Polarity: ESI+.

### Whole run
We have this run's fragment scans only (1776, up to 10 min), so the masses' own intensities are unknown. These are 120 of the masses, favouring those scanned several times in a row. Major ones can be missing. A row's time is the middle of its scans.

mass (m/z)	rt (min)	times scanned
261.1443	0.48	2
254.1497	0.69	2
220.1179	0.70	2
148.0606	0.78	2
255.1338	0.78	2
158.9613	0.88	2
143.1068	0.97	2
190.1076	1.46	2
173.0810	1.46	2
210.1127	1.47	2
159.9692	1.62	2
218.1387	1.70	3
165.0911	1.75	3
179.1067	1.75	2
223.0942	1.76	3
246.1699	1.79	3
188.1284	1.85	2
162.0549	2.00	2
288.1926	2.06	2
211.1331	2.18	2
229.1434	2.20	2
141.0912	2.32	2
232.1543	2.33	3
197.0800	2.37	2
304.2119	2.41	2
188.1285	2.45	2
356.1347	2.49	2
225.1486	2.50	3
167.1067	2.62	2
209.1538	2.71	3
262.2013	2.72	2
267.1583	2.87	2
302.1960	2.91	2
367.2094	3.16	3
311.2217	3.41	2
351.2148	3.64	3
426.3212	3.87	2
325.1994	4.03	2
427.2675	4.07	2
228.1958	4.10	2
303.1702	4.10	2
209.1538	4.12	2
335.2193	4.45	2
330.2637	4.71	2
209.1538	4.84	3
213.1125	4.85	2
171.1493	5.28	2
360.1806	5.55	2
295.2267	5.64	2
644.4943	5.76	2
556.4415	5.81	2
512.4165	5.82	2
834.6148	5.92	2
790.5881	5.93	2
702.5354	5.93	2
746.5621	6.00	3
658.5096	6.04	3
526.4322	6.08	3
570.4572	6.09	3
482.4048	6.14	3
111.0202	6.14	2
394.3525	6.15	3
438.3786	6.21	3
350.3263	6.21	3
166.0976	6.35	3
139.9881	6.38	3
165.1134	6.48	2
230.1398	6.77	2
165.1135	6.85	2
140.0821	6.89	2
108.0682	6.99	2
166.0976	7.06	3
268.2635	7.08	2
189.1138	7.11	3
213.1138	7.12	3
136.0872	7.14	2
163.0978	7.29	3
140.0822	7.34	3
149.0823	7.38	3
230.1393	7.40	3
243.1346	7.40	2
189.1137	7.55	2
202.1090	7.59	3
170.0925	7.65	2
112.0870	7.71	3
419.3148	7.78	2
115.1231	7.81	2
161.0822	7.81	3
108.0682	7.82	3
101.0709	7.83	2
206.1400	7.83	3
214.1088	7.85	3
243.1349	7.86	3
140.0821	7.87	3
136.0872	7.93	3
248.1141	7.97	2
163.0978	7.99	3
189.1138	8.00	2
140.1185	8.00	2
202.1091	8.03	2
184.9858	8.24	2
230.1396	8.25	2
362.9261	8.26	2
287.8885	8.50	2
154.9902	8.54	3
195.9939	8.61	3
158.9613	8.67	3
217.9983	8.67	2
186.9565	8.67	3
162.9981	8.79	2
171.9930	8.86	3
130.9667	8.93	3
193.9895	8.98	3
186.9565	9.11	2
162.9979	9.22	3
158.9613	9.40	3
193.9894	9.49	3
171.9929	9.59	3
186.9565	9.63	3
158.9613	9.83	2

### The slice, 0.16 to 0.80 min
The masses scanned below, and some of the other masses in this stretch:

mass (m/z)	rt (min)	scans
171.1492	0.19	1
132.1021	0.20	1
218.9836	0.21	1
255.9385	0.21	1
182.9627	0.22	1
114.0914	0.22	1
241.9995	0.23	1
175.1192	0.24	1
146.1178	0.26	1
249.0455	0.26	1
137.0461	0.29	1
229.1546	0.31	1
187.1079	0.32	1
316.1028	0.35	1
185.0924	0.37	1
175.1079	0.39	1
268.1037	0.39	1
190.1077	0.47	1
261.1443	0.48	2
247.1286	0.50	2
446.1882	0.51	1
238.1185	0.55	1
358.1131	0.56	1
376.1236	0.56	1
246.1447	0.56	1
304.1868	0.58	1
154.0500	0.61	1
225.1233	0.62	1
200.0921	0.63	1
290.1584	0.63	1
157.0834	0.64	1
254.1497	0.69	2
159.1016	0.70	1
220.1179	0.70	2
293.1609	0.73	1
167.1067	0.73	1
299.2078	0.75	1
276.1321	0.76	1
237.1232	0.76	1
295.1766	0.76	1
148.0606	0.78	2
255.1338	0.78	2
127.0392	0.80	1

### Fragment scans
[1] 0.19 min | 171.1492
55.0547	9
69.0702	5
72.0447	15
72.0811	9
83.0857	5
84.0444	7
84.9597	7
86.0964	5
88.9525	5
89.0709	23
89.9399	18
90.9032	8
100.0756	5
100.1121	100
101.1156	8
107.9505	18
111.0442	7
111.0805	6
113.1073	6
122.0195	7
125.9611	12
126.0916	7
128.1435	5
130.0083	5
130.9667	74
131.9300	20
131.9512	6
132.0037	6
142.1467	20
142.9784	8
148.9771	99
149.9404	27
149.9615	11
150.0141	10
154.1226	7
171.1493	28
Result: C9H19N2O+; most likely C9H18N2O as [M+H]+. No structure assigned. Some main peaks are unassigned, so the spectrum may be mixed.

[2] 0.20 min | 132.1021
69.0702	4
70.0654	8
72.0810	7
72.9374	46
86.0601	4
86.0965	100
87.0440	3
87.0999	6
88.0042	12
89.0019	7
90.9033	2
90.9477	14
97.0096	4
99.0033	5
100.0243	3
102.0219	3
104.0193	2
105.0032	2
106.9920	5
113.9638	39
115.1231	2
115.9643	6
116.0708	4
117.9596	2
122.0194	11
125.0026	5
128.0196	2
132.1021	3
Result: C6H14NO2+; most likely C6H13NO2 as [M+H]+. No structure assigned. Some main peaks are unassigned, so the spectrum may be mixed.

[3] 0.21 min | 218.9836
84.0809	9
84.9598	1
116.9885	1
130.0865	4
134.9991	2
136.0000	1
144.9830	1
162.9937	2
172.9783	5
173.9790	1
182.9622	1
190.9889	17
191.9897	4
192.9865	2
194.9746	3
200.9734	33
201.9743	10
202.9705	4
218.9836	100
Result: Best ion formula, uncertain: C7H4N2NaO3S+. This spectrum alone may not be enough to confirm it.
Peaks:
- 134.9991 C4H4N2NaS+ loss of C3O3
- 162.9937 C5H4N2NaOS+ loss of C2O2
- 190.9889 C6H4N2NaO2S+ loss of CO
- 218.9836 C7H4N2NaO3S+ precursor

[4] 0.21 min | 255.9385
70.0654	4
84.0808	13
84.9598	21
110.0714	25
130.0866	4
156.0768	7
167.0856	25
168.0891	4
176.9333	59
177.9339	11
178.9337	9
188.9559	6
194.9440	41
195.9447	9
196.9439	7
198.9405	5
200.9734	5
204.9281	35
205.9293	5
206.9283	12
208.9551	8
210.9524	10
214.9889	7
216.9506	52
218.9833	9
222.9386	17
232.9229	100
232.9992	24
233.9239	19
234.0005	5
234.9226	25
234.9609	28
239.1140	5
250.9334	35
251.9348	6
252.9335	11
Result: Reads as inorganic or metal-containing ion.

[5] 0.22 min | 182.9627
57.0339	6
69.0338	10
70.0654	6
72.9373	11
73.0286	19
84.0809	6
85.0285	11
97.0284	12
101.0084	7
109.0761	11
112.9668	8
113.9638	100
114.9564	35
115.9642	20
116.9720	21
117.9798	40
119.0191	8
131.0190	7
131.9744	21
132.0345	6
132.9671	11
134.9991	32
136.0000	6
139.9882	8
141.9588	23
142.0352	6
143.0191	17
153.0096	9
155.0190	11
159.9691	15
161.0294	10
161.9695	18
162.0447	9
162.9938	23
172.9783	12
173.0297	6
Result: Reads as inorganic or metal-containing ion. A better scan would help confirm this.

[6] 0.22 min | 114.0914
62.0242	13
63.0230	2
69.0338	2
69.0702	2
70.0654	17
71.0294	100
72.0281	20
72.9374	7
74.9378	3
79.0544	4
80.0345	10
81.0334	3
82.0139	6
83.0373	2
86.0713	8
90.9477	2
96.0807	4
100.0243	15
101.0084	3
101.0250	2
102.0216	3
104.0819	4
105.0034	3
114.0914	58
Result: C6H12NO+; most likely C6H11NO as [M+H]+. No structure assigned.

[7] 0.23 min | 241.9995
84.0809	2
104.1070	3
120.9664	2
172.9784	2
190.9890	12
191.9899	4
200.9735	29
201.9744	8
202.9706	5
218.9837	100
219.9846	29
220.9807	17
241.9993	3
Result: Reads as inorganic or metal-containing ion.

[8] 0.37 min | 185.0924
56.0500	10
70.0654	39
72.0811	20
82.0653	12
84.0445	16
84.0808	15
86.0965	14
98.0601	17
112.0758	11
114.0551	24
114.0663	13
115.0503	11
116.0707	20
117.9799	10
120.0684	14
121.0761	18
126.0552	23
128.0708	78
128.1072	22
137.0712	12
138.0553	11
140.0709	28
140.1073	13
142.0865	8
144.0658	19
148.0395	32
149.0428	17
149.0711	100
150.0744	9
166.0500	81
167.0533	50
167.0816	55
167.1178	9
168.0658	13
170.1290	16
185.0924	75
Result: Best ion formula, uncertain: C8H13N2O3+.
Peaks:
- 56.0500 C3H6N+
- 70.0654 C4H8N+
- 72.0811 C4H10N+
- 82.0653 C5H8N+
- 84.0445 C4H6NO+
- 84.0808 C5H10N+
- 86.0965 C5H12N+ loss of C3HNO3
- 98.0601 C5H8NO+ loss of C3H5NO2
- 112.0758 C6H10NO+ loss of C2H3NO2
- 114.0551 C5H8NO2+ loss of C3H5NO
- 115.0503 C4H7N2O2+ loss of C4H6O
- 116.0707 C5H10NO2+ loss of C3H3NO
- 120.0684 C7H8N2+•
- 121.0761 C7H9N2+ loss of CH2O2 + H2O
- 126.0552 C6H8NO2+ loss of C2H5NO
- 128.0708 C6H10NO2+ loss of C2H3NO
- 137.0712 C7H9N2O+ loss of CH4O2
- 138.0553 C7H8NO2+ loss of CH5NO
- 140.0709 C7H10NO2+ loss of CH3NO
- 142.0865 C7H12NO2+ loss of HNCO
- 144.0658 C6H10NO3+ loss of C2H3N
- 149.0711 C8H9N2O+ loss of 2 H2O
- 167.0816 C8H11N2O2+ loss of H2O
- 168.0658 C8H10NO3+ loss of NH3
- 185.0924 C8H13N2O3+ precursor

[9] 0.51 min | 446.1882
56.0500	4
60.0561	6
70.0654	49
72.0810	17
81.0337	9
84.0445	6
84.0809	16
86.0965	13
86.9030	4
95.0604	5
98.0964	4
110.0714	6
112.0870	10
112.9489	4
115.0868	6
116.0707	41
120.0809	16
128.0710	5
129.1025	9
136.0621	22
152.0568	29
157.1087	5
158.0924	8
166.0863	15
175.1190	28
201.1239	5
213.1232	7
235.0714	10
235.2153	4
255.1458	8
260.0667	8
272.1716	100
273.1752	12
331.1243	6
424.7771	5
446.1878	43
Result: C17H28N5O9+; most likely C17H27N5O9 as [M+H]+. No structure assigned. Class: Carboxylic acids and derivatives.
Peaks:
- 70.0654 C4H8N+
- 72.0810 C4H10N+
- 81.0337 C5H5O+
- 84.0445 C4H6NO+
- 84.0809 C5H10N+
- 86.0965 C5H12N+
- 95.0604 C5H7N2+
- 98.0964 C6H12N+
- 110.0714 C5H8N3+
- 112.0870 C5H10N3+
- 115.0868 C5H11N2O+
- 116.0707 C5H10NO2+
- 120.0809 C8H10N+
- 128.0710 C6H10NO2+
- 129.1025 C6H13N2O+
- 136.0621 C5H6N5+
- 152.0568 C5H6N5O+
- 157.1087 C6H13N4O+
- 158.0924 C6H12N3O2+
- 166.0863 C9H12NO2+
- 175.1190 C6H15N4O2+
- 201.1239 C9H17N2O3+
- 213.1232 C10H17N2O3+
- 235.0714 C11H11N2O4+
- 255.1458 C11H19N4O3+
- 272.1716 C11H22N5O3+
- 331.1243 C12H19N4O7+
- 446.1878 C17H28N5O9+ precursor

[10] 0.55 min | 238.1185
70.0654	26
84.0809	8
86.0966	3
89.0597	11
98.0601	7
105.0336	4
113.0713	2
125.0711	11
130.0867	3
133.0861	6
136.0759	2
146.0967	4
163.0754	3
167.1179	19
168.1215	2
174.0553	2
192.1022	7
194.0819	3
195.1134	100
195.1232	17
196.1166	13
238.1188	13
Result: The ion is C11H16N3O3+.
Peaks:
- 70.0654 C4H8N+
- 84.0809 C5H10N+
- 98.0601 C5H8NO+
- 125.0711 C6H9N2O+
- 167.1179 C9H15N2O+ loss of C2HNO2
- 195.1134 C10H15N2O2+ loss of HNCO
- 238.1188 C11H16N3O3+ precursor

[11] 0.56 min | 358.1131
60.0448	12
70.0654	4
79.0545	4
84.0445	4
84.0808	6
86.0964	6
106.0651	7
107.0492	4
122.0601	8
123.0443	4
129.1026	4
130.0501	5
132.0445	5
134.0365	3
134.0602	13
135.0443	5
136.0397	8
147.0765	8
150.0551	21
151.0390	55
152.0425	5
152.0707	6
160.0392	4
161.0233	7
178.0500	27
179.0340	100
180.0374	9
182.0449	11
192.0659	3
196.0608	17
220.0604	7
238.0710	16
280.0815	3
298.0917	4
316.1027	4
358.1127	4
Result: The ion is C15H20NO9+. Class: Carboxylic acids and derivatives.
Peaks:
- 60.0448 C2H6NO+
- 84.0445 C4H6NO+
- 84.0808 C5H10N+
- 86.0964 C5H12N+
- 106.0651 C7H8N+
- 107.0492 C7H7O+
- 122.0601 C7H8NO+
- 130.0501 C5H8NO3+
- 132.0445 C8H6NO+
- 134.0602 C8H8NO+
- 135.0443 C8H7O2+
- 136.0397 C7H6NO2+
- 150.0551 C8H8NO2+
- 151.0390 C8H7O3+
- 152.0707 C8H10NO2+
- 160.0392 C9H6NO2+
- 161.0233 C9H5O3+
- 178.0500 C9H8NO3+
- 179.0340 C9H7O4+
- 182.0449 C8H8NO4+
- 196.0608 C9H10NO4+
- 220.0604 C11H10NO4+
- 238.0710 C11H12NO5+
- 316.1027 C13H18NO8+ loss of C2H2O
- 358.1127 C15H20NO9+ precursor

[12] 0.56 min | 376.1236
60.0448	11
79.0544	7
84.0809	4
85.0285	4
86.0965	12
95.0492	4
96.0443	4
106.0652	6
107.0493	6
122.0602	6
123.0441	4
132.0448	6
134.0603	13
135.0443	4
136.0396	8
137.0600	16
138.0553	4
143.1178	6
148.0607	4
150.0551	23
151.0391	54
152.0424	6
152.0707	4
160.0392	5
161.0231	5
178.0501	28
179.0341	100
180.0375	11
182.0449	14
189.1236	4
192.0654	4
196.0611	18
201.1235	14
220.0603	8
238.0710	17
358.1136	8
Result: C15H22NO10+; most likely C15H21NO10 as [M+H]+. No structure assigned.
Peaks:
- 60.0448 C2H6NO+
- 79.0544 C6H7+
- 84.0809 C5H10N+
- 85.0285 C4H5O2+
- 86.0965 C5H12N+
- 96.0443 C5H6NO+
- 106.0652 C7H8N+
- 107.0493 C7H7O+
- 122.0602 C7H8NO+
- 132.0448 C8H6NO+
- 134.0603 C8H8NO+
- 136.0396 C7H6NO2+
- 137.0600 C8H9O2+
- 138.0553 C7H8NO2+
- 148.0607 C5H10NO4+
- 150.0551 C8H8NO2+
- 151.0391 C8H7O3+
- 160.0392 C9H6NO2+
- 161.0231 C9H5O3+
- 178.0501 C9H8NO3+
- 179.0341 C9H7O4+
- 182.0449 C8H8NO4+
- 192.0654 C10H10NO3+
- 196.0611 C9H10NO4+
- 238.0710 C11H12NO5+
- 358.1136 C15H20NO9+ loss of H2O

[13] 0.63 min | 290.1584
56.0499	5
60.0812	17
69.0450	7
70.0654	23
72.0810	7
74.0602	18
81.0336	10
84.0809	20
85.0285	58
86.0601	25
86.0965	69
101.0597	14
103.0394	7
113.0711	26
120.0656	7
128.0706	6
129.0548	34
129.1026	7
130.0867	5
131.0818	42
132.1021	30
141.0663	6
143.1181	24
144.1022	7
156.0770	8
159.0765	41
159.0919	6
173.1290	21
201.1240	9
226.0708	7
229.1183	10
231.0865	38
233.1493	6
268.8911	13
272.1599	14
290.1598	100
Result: Best ion formula, uncertain: C13H24NO6+.
Peaks:
- 56.0499 C3H6N+
- 60.0812 C3H10N+
- 70.0654 C4H8N+
- 72.0810 C4H10N+
- 74.0602 C3H8NO+
- 81.0336 C5H5O+
- 84.0809 C5H10N+
- 85.0285 C4H5O2+
- 86.0601 C4H8NO+
- 86.0965 C5H12N+
- 101.0597 C5H9O2+
- 103.0394 C4H7O3+
- 120.0656 C4H10NO3+
- 128.0706 C6H10NO2+
- 129.0548 C6H9O3+
- 130.0867 C6H12NO2+
- 132.1021 C6H14NO2+
- 144.1022 C7H14NO2+
- 231.0865 C10H15O6+ loss of C3H9N
- 290.1598 C13H24NO6+ precursor

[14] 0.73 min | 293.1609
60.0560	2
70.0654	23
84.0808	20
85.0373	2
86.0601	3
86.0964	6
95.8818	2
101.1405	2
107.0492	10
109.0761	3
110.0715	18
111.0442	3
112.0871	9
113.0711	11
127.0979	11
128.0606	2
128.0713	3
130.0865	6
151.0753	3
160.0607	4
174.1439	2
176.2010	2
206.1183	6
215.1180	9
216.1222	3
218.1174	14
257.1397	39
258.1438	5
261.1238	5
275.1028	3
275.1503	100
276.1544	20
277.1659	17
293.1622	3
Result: Formula only (level 4): C14H20N4O3, [M+H]+.
Peaks:
- 70.0654 C4H8N+
- 84.0808 C5H10N+
- 86.0964 C5H12N+
- 107.0492 C7H7O+
- 110.0715 C5H8N3+
- 112.0871 C5H10N3+
- 113.0711 C5H9N2O+
- 127.0979 C5H11N4+
- 130.0865 C6H12NO2+
- 206.1183 C12H16NO2+ loss of C2H5N3O
- 215.1180 C13H15N2O+ loss of CH6N2O2
- 218.1174 C13H16NO2+ loss of CH5N3O
- 257.1397 C14H17N4O+ loss of 2 H2O
- 275.1503 C14H19N4O2+ loss of H2O
- 293.1622 C14H21N4O3+ precursor

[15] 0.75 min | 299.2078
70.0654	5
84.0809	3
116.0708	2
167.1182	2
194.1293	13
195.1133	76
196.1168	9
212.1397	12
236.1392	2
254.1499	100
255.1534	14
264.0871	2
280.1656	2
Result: Best ion formula, uncertain: C14H27N4O3+.
Peaks:
- 70.0654 C4H8N+
- 194.1293 C10H16N3O+
- 195.1133 C10H15N2O2+
- 212.1397 C10H18N3O2+ loss of C4H9NO
- 254.1499 C12H20N3O3+ loss of C2H7N

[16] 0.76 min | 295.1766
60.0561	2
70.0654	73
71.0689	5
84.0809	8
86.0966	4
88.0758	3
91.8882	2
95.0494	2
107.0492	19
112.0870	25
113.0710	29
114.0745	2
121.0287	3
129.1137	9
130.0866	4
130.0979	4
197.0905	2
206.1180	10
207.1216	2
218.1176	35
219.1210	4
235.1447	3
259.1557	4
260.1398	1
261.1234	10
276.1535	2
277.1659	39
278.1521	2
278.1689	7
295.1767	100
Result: Level 4: C14H22N4O3 | [M+H]+.
Peaks:
- 70.0654 C4H8N+
- 84.0809 C5H10N+
- 86.0966 C5H12N+
- 88.0758 C4H10NO+
- 107.0492 C7H7O+
- 112.0870 C5H10N3+
- 113.0710 C5H9N2O+
- 129.1137 C5H13N4+
- 130.0866 C6H12NO2+
- 130.0979 C5H12N3O+
- 206.1180 C12H16NO2+ loss of C2H7N3O
- 218.1176 C13H16NO2+ loss of CH7N3O
- 259.1557 C14H19N4O+ loss of 2 H2O
- 277.1659 C14H21N4O2+ loss of H2O
- 295.1767 C14H23N4O3+ precursor

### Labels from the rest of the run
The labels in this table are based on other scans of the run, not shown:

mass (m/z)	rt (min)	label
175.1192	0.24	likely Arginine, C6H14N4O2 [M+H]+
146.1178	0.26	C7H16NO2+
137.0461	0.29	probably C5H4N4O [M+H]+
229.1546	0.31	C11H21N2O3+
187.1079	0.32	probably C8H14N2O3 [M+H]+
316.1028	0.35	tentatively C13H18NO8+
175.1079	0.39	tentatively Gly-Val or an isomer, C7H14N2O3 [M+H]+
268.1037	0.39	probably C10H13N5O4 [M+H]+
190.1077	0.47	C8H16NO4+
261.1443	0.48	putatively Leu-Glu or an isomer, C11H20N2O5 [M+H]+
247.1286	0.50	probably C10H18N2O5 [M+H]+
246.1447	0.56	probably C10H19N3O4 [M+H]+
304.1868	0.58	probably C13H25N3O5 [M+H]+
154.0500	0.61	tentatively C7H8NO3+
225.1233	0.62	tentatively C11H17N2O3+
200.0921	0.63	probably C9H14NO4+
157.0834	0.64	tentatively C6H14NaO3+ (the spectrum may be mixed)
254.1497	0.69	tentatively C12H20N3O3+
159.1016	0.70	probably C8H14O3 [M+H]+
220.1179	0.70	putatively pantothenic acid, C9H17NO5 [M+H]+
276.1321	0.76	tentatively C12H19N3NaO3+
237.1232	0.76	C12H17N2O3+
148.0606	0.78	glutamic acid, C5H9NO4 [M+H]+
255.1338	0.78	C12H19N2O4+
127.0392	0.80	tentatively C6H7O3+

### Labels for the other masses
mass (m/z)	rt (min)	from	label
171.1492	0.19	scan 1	probably C9H18N2O [M+H]+ (the spectrum may be mixed)
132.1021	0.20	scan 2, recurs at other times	probably C6H13NO2 [M+H]+ (the spectrum may be mixed) (perhaps background, or a peak's tail)
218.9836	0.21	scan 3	tentatively C7H4N2NaO3S+
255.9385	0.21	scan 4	probably an inorganic or metal-containing ion
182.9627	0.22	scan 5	probably an inorganic or metal-containing ion
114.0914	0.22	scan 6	probably C6H11NO [M+H]+
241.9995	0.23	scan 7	probably an inorganic or metal-containing ion
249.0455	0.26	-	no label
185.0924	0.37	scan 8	tentatively C8H13N2O3+
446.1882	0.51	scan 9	probably C17H27N5O9 [M+H]+
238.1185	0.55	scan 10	C11H16N3O3+
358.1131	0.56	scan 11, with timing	probably [M+H-H2O]+ of the molecule that gives 376.1236 (C15H21NO10)
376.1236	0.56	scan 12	probably C15H21NO10 [M+H]+
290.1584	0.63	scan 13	tentatively C13H24NO6+
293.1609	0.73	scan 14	probably C14H20N4O3 [M+H]+
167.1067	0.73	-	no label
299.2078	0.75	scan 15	tentatively C14H27N4O3+
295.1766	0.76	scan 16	probably C14H22N4O3 [M+H]+

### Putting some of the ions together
- At 0.56 min, 2 masses probably come from one molecule, C15H21NO10: 376.1236 [M+H]+ and 358.1131 [M+H-H2O]+.